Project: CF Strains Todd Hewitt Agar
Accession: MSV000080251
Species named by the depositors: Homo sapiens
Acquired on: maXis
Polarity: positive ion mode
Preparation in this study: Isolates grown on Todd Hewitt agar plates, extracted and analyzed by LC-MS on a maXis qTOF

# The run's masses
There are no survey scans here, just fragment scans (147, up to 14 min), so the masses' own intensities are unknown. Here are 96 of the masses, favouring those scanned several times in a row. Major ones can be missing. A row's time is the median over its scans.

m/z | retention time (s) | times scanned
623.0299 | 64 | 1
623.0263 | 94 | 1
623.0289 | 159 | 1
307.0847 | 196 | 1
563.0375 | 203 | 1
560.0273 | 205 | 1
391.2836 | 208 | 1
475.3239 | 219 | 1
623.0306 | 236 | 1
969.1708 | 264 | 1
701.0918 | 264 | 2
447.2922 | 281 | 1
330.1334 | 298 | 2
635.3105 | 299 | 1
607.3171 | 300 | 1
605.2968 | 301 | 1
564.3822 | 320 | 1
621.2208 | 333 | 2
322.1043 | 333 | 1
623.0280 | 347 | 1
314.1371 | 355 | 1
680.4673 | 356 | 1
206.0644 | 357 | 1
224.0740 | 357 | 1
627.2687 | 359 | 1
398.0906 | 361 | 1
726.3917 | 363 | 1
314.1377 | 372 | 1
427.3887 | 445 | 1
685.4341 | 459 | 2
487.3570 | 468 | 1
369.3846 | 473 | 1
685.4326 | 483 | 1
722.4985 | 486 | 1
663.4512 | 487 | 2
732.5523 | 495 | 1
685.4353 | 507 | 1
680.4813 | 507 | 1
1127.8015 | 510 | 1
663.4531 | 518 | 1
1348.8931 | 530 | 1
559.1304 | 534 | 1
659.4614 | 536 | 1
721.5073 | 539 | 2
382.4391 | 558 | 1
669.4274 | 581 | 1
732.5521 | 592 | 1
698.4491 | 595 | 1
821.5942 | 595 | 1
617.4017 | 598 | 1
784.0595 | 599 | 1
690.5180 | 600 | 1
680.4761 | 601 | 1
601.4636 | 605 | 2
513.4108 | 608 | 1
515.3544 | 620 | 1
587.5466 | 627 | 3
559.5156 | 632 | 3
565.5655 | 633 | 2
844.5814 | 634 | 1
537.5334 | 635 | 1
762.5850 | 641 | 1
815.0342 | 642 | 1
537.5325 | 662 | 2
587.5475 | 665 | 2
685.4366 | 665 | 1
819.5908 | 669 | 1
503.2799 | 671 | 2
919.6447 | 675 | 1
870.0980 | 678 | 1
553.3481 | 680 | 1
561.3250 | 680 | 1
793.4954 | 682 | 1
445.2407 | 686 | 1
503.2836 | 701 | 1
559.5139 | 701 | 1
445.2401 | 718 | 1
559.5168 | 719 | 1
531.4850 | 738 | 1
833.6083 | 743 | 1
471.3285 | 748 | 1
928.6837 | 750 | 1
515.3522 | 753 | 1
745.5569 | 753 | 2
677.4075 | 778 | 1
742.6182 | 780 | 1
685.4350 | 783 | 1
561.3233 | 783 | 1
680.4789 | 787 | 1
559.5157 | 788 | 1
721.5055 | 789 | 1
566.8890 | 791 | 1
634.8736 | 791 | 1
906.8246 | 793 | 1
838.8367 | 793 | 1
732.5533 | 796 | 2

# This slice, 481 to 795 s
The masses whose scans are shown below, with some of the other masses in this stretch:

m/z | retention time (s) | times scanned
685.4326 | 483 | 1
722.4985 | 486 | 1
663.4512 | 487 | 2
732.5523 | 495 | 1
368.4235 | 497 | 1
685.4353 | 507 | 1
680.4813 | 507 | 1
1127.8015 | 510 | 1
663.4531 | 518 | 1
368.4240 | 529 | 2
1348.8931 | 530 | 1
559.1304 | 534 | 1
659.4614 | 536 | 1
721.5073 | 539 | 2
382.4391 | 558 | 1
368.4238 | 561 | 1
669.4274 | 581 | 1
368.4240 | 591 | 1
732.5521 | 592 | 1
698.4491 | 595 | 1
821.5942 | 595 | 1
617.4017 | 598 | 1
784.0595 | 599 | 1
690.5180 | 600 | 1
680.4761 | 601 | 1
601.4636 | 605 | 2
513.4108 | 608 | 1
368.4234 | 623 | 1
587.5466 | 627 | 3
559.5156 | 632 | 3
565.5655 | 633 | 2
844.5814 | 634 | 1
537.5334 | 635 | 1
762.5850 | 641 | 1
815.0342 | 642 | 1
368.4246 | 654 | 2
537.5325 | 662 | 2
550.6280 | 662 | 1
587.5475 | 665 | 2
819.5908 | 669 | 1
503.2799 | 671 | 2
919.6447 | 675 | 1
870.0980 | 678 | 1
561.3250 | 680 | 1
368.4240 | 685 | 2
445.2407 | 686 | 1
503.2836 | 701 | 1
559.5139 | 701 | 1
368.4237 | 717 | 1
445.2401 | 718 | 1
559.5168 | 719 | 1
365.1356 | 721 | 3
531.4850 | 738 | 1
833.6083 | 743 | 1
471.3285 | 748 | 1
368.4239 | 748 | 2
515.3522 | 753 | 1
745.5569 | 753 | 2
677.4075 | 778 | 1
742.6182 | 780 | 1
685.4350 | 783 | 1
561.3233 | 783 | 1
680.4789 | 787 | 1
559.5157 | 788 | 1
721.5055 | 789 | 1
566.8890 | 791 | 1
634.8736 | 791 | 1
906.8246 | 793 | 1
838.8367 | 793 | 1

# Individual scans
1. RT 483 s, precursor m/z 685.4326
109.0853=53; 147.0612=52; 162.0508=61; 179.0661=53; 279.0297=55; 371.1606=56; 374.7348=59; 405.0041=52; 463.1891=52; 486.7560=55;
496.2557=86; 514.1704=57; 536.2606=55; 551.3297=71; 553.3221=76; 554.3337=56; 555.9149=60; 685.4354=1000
Composition C42H63NaO4P+; not identified further. This ion alone may not settle the call.

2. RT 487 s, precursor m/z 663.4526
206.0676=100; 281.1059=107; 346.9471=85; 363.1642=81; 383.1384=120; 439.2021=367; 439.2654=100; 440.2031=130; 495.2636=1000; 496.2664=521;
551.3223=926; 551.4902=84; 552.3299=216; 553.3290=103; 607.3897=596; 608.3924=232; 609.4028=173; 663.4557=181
Level 3: C42H63O4P | [M+H]+ | Tris(2,4-di-tert-butylphenyl)phosphate or isomer | CC(C)(C)c1ccc(OP(=O)(Oc2ccc(C(C)(C)C)cc2C(C)(C)C)Oc2ccc(C(C)(C)C)cc2C(C)(C)C)c(C(C)(C)C)c1.
Peak assignments: 663.4557 precursor | 609.4028 C38H58O4P+ loss of C4H6 | 607.3897 C38H56O4P+ loss of C4H8 | 495.2636 C30H40O4P+ loss of C12H24 | 439.2021 C26H32O4P+ | 383.1384 C22H24O4P+

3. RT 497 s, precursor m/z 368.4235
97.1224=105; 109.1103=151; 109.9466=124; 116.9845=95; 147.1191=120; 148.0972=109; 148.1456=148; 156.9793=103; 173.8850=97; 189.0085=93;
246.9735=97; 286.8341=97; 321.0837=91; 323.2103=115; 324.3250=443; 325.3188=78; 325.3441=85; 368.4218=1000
Tentative composition C25H54N+. This scan alone may not settle the call. Much of the strong signal is not assigned to this ion.

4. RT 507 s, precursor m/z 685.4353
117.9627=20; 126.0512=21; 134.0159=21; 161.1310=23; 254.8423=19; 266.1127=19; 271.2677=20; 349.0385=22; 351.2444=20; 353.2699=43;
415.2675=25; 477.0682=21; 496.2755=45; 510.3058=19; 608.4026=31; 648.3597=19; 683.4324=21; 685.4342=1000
Tentative composition C42H63NaO4P+. This ion alone may not settle the call.

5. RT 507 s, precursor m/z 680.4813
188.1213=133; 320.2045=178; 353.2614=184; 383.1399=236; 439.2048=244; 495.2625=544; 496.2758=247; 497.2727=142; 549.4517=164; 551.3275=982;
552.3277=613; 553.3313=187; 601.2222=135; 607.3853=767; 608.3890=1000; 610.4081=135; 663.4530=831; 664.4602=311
Tentative composition C42H67NO4P+. Confidence 0.58. Class: Organic phosphoric acids and derivatives.
Peak assignments: 663.4530 C42H64O4P+ loss of NH3 | 608.3890 C37H55NO4P+ loss of C5H12 | 607.3853 C38H56O4P+ loss of C4H11N | 551.3275 C34H48O4P+ loss of C8H19N | 495.2625 C30H40O4P+ loss of C12H27N | 439.2048 C26H32O4P+ | 383.1399 C22H24O4P+

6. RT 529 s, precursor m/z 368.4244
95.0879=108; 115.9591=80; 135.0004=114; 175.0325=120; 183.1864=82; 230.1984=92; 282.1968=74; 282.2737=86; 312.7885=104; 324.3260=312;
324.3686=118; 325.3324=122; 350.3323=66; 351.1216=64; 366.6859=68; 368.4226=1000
Tentative composition C25H54N+. This scan alone may not settle the call.

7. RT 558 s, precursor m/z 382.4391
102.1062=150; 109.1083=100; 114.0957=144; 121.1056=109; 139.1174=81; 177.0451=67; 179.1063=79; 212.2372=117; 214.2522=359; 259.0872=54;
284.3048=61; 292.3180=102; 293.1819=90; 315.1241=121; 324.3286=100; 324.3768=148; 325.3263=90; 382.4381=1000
Tentatively Didodecyl-dimethylammonium, CCCCCCCCCCCC[N+](C)(C)CCCCCCCCCCCC or a related isomer (C26H56N, [M]+).

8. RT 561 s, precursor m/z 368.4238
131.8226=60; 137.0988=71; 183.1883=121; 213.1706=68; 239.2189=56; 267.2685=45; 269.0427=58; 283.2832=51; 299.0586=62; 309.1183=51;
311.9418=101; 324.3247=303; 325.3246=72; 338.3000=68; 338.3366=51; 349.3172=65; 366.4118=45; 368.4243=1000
Tentative composition C25H54N+. This scan alone may not settle the call.

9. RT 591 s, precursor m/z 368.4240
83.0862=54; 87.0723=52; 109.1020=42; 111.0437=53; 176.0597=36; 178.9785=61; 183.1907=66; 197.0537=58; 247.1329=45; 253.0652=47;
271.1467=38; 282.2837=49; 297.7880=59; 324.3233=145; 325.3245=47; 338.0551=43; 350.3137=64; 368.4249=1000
Tentative composition C25H54N+. This scan alone may not settle the call.

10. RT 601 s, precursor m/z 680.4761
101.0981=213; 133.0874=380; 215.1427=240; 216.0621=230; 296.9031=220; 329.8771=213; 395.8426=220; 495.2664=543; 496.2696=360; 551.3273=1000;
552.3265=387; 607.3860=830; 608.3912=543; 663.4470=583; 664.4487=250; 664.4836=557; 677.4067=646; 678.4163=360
Tentative composition C42H67NO4P+. This scan alone may not settle the call.

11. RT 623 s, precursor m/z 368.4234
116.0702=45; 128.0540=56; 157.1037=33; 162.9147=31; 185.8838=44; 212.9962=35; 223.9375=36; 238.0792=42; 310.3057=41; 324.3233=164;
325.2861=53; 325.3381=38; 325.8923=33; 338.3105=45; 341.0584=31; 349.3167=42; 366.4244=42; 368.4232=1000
Composition C25H54N+; not identified further. This scan alone may not settle the call.

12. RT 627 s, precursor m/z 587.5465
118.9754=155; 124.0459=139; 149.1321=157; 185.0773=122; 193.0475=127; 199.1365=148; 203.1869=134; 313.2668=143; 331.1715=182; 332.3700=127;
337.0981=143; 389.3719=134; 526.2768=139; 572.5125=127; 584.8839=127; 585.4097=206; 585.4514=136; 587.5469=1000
Tentative composition C36H72N2NaO2+. This ion alone may not settle the call. Much of the strong signal is not assigned to this ion.

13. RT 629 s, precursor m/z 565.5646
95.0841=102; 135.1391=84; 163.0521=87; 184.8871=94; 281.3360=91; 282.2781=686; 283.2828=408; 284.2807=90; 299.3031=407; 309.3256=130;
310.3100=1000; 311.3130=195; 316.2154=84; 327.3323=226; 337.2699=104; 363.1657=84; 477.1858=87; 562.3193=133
Tentative composition C36H73N2O2+. Confidence 0.58.
Candidates for C36H72N2O2 [M+H]+, with the chance of each: N-[2-(hexadecanoylamino)ethyl]octadecanamide, CCCCCCCCCCCCCCCCCC(=O)NCCNC(=O)CCCCCCCCCCCCCCC (0.29) | N-[4-(hexadecanoylamino)butyl]hexadecanamide, CCCCCCCCCCCCCCCC(=O)NCCCCNC(=O)CCCCCCCCCCCCCCC (0.07) | not listed (0.64)
Peak assignments: 310.3100 C20H40NO+ | 309.3256 C20H41N2+ | 299.3031 C18H39N2O+ | 282.2781 C18H36NO+ | 95.0841 C7H11+

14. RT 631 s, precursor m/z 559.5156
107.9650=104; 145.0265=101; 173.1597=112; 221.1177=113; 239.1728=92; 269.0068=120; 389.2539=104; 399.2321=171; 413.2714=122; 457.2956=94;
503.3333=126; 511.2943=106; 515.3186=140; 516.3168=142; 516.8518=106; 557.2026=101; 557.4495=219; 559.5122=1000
Tentative composition C34H68N2NaO2+. This ion alone may not settle the call.

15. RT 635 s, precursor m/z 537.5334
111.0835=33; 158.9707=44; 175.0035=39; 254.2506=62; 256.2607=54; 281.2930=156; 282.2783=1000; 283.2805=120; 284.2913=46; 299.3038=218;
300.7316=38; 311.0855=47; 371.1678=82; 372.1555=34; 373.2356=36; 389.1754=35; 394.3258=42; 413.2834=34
Ion C34H69N2O2+, likely [M+H]+ of C34H68N2O2; structure open. This scan alone may not settle the call. Confidence 0.77.
Candidates for C34H68N2O2 [M+H]+, with the chance of each: N-[2-(hexadecanoylamino)ethyl]hexadecanamide, CCCCCCCCCCCCCCCC(=O)NCCNC(=O)CCCCCCCCCCCCCCC (0.21) | 2-hexyl-N-[2-(2-hexyldecanoylamino)ethyl]decanamide, CCCCCCCCC(CCCCCC)C(=O)NCCNC(=O)C(CCCCCC)CCCCCCCC (0.03) | not listed (0.76)
Peak assignments: 299.3038 C18H39N2O+ | 282.2783 C18H36NO+ | 281.2930 C18H37N2+ | 256.2607 C16H34NO+

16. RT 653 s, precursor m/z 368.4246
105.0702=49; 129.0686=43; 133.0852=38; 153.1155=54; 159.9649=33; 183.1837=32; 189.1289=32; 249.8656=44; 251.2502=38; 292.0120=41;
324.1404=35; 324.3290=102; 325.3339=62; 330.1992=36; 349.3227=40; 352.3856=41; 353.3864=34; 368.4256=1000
Tentative composition C25H54N+. This scan alone may not settle the call.

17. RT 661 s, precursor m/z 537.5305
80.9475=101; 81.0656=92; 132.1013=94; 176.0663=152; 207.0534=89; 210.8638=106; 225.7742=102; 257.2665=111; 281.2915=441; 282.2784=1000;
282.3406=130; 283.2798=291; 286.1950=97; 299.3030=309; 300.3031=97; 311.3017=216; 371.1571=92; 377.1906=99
Tentative composition C34H69N2O2+. This scan alone may not settle the call.

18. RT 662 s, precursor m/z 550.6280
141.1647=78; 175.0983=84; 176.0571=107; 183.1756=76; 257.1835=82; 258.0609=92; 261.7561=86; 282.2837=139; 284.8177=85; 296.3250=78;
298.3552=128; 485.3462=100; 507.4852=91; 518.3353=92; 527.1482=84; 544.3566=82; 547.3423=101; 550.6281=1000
Tentative composition C38H80N+.

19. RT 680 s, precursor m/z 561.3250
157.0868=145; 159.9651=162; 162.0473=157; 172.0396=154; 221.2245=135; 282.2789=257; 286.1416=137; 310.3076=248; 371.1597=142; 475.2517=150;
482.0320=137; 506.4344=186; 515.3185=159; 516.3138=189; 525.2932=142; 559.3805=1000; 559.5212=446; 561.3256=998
Precursor loses CH2O2 to 515.3185.

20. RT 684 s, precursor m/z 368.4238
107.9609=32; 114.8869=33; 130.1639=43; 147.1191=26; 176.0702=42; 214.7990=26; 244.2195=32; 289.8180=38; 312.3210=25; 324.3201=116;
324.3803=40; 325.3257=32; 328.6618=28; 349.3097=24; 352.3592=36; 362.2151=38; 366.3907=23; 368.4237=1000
Tentative composition C25H54N+. This scan alone may not settle the call.

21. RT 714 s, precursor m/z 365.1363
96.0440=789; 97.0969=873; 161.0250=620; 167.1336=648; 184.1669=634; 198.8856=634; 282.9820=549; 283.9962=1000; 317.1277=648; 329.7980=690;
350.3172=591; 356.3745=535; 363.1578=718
Tentative composition C20H22NaO5+. This scan alone may not settle the call. Much of the strong signal is not assigned to this ion.

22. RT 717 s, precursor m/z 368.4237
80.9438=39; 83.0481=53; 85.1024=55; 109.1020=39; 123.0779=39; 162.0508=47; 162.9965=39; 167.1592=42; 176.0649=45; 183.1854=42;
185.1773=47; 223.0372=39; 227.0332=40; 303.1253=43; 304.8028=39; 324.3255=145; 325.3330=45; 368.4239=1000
Tentative composition C25H54N+. This scan alone may not settle the call.

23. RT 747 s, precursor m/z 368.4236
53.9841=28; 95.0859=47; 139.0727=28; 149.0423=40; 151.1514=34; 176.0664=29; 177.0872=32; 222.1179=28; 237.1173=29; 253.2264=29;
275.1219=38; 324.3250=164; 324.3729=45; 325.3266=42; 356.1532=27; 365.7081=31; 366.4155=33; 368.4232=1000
Tentative composition C25H54N+. This scan alone may not settle the call.

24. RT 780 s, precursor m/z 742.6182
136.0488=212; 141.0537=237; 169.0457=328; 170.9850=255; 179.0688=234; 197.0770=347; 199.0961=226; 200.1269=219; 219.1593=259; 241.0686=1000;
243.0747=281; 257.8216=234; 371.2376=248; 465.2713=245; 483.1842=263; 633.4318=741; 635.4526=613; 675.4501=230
Tentative composition C43H84NO8+. Much of the strong signal is not assigned to this ion.

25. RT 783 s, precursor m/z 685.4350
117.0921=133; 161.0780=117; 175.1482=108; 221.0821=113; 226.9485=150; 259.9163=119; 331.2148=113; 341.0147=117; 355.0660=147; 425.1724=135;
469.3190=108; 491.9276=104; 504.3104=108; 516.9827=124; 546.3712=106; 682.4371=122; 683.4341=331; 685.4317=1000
Composition C42H63NaO4P+; not identified further. This ion alone may not settle the call.

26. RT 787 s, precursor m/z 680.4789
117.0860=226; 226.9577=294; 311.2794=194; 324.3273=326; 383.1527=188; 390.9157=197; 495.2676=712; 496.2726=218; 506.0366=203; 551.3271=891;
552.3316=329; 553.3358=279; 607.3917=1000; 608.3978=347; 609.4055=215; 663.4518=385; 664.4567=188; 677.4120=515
Tentative composition C42H67NO4P+.

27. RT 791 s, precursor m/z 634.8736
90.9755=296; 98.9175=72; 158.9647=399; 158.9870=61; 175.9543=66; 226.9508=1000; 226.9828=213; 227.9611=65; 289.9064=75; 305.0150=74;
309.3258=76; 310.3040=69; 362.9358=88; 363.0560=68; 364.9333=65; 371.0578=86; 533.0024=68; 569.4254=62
Reads as salt cluster ion. This scan alone may not settle the call. Confidence 0.78.

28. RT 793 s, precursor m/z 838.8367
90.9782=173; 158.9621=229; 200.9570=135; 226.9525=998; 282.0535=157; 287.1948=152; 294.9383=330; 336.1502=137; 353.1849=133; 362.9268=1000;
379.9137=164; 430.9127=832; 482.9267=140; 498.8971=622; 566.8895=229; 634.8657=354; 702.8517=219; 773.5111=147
Reads as salt cluster ion. This scan alone may not settle the call. Confidence 0.70.

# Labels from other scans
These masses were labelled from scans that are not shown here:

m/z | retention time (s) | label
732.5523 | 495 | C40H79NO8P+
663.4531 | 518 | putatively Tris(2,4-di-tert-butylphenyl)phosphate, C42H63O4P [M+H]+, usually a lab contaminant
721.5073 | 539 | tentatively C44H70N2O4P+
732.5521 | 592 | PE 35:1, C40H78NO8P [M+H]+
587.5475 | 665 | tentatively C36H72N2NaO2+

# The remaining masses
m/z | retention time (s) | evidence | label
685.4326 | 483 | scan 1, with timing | probably [M+Na]+ of the molecule that gives 663.4512 (tentatively Tris(2,4-di-tert-butylphenyl)phosphate or an isomer), usually a lab contaminant
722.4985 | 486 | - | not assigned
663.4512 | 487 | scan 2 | tentatively Tris(2,4-di-tert-butylphenyl)phosphate or an isomer, C42H63O4P [M+H]+, usually a lab contaminant
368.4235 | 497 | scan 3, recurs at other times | tentatively C25H54N+ (the spectrum may be mixed) (perhaps background, or a peak's tail)
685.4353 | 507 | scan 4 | tentatively C42H63NaO4P+
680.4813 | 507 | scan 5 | tentatively C42H67NO4P+
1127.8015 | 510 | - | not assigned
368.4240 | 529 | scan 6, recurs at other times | tentatively C25H54N+ (perhaps background, or a peak's tail)
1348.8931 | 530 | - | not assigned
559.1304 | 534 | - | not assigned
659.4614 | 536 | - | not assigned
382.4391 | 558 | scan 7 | tentatively Didodecyl-dimethylammonium or an isomer, C26H56N [M]+, usually a lab contaminant
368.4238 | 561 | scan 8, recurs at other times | tentatively C25H54N+ (perhaps background, or a peak's tail)
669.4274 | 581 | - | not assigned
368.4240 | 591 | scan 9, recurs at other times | tentatively C25H54N+ (perhaps background, or a peak's tail)
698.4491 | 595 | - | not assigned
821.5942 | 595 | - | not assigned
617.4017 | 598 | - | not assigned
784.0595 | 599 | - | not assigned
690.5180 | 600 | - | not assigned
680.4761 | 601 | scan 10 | tentatively C42H67NO4P+
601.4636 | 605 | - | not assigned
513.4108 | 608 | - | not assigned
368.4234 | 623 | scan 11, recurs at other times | probably C25H54N+ (perhaps background, or a peak's tail)
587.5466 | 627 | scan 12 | tentatively C36H72N2NaO2+ (the spectrum may be mixed)
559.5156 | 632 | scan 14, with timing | probably [M+Na]+ of the molecule that gives 537.5334 (C34H68N2O2)
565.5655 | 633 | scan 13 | tentatively C36H73N2O2+
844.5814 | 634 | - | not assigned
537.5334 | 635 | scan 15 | probably C34H68N2O2 [M+H]+
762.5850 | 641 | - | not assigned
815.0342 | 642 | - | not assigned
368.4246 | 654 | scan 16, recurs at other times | tentatively C25H54N+ (perhaps background, or a peak's tail)
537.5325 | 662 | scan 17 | tentatively C34H69N2O2+
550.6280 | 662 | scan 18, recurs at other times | tentatively C38H80N+ (perhaps background, or a peak's tail)
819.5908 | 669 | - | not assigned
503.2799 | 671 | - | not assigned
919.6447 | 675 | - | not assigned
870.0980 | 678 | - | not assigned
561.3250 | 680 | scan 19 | not assigned
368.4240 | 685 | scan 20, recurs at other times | tentatively C25H54N+ (perhaps background, or a peak's tail)
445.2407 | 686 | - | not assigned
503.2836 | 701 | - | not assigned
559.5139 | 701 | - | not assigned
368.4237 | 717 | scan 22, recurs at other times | tentatively C25H54N+ (perhaps background, or a peak's tail)
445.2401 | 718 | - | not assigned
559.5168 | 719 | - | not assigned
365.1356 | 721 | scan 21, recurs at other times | tentatively C20H22NaO5+ (the spectrum may be mixed) (perhaps background, or a peak's tail)
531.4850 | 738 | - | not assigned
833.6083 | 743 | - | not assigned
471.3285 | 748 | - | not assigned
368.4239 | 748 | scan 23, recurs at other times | tentatively C25H54N+ (perhaps background, or a peak's tail)
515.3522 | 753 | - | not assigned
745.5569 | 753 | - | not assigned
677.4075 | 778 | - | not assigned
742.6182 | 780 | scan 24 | tentatively C43H84NO8+ (the spectrum may be mixed)
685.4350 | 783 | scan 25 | probably C42H63NaO4P+
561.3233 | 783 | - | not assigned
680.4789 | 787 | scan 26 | tentatively C42H67NO4P+
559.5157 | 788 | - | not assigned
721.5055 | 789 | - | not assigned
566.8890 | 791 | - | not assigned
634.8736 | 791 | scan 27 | probably a salt cluster ion
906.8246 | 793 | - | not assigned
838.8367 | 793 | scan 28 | probably a salt cluster ion

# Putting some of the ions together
- At 487 s, 2 masses probably come from one molecule, tentatively Tris(2,4-di-tert-butylphenyl)phosphate or an isomer (C42H63O4P), usually a lab contaminant: 663.4512 [M+H]+ and 685.4326 [M+Na]+.
- At 635 s, 2 masses probably come from one molecule, C34H68N2O2: 537.5334 [M+H]+ and 559.5156 [M+Na]+.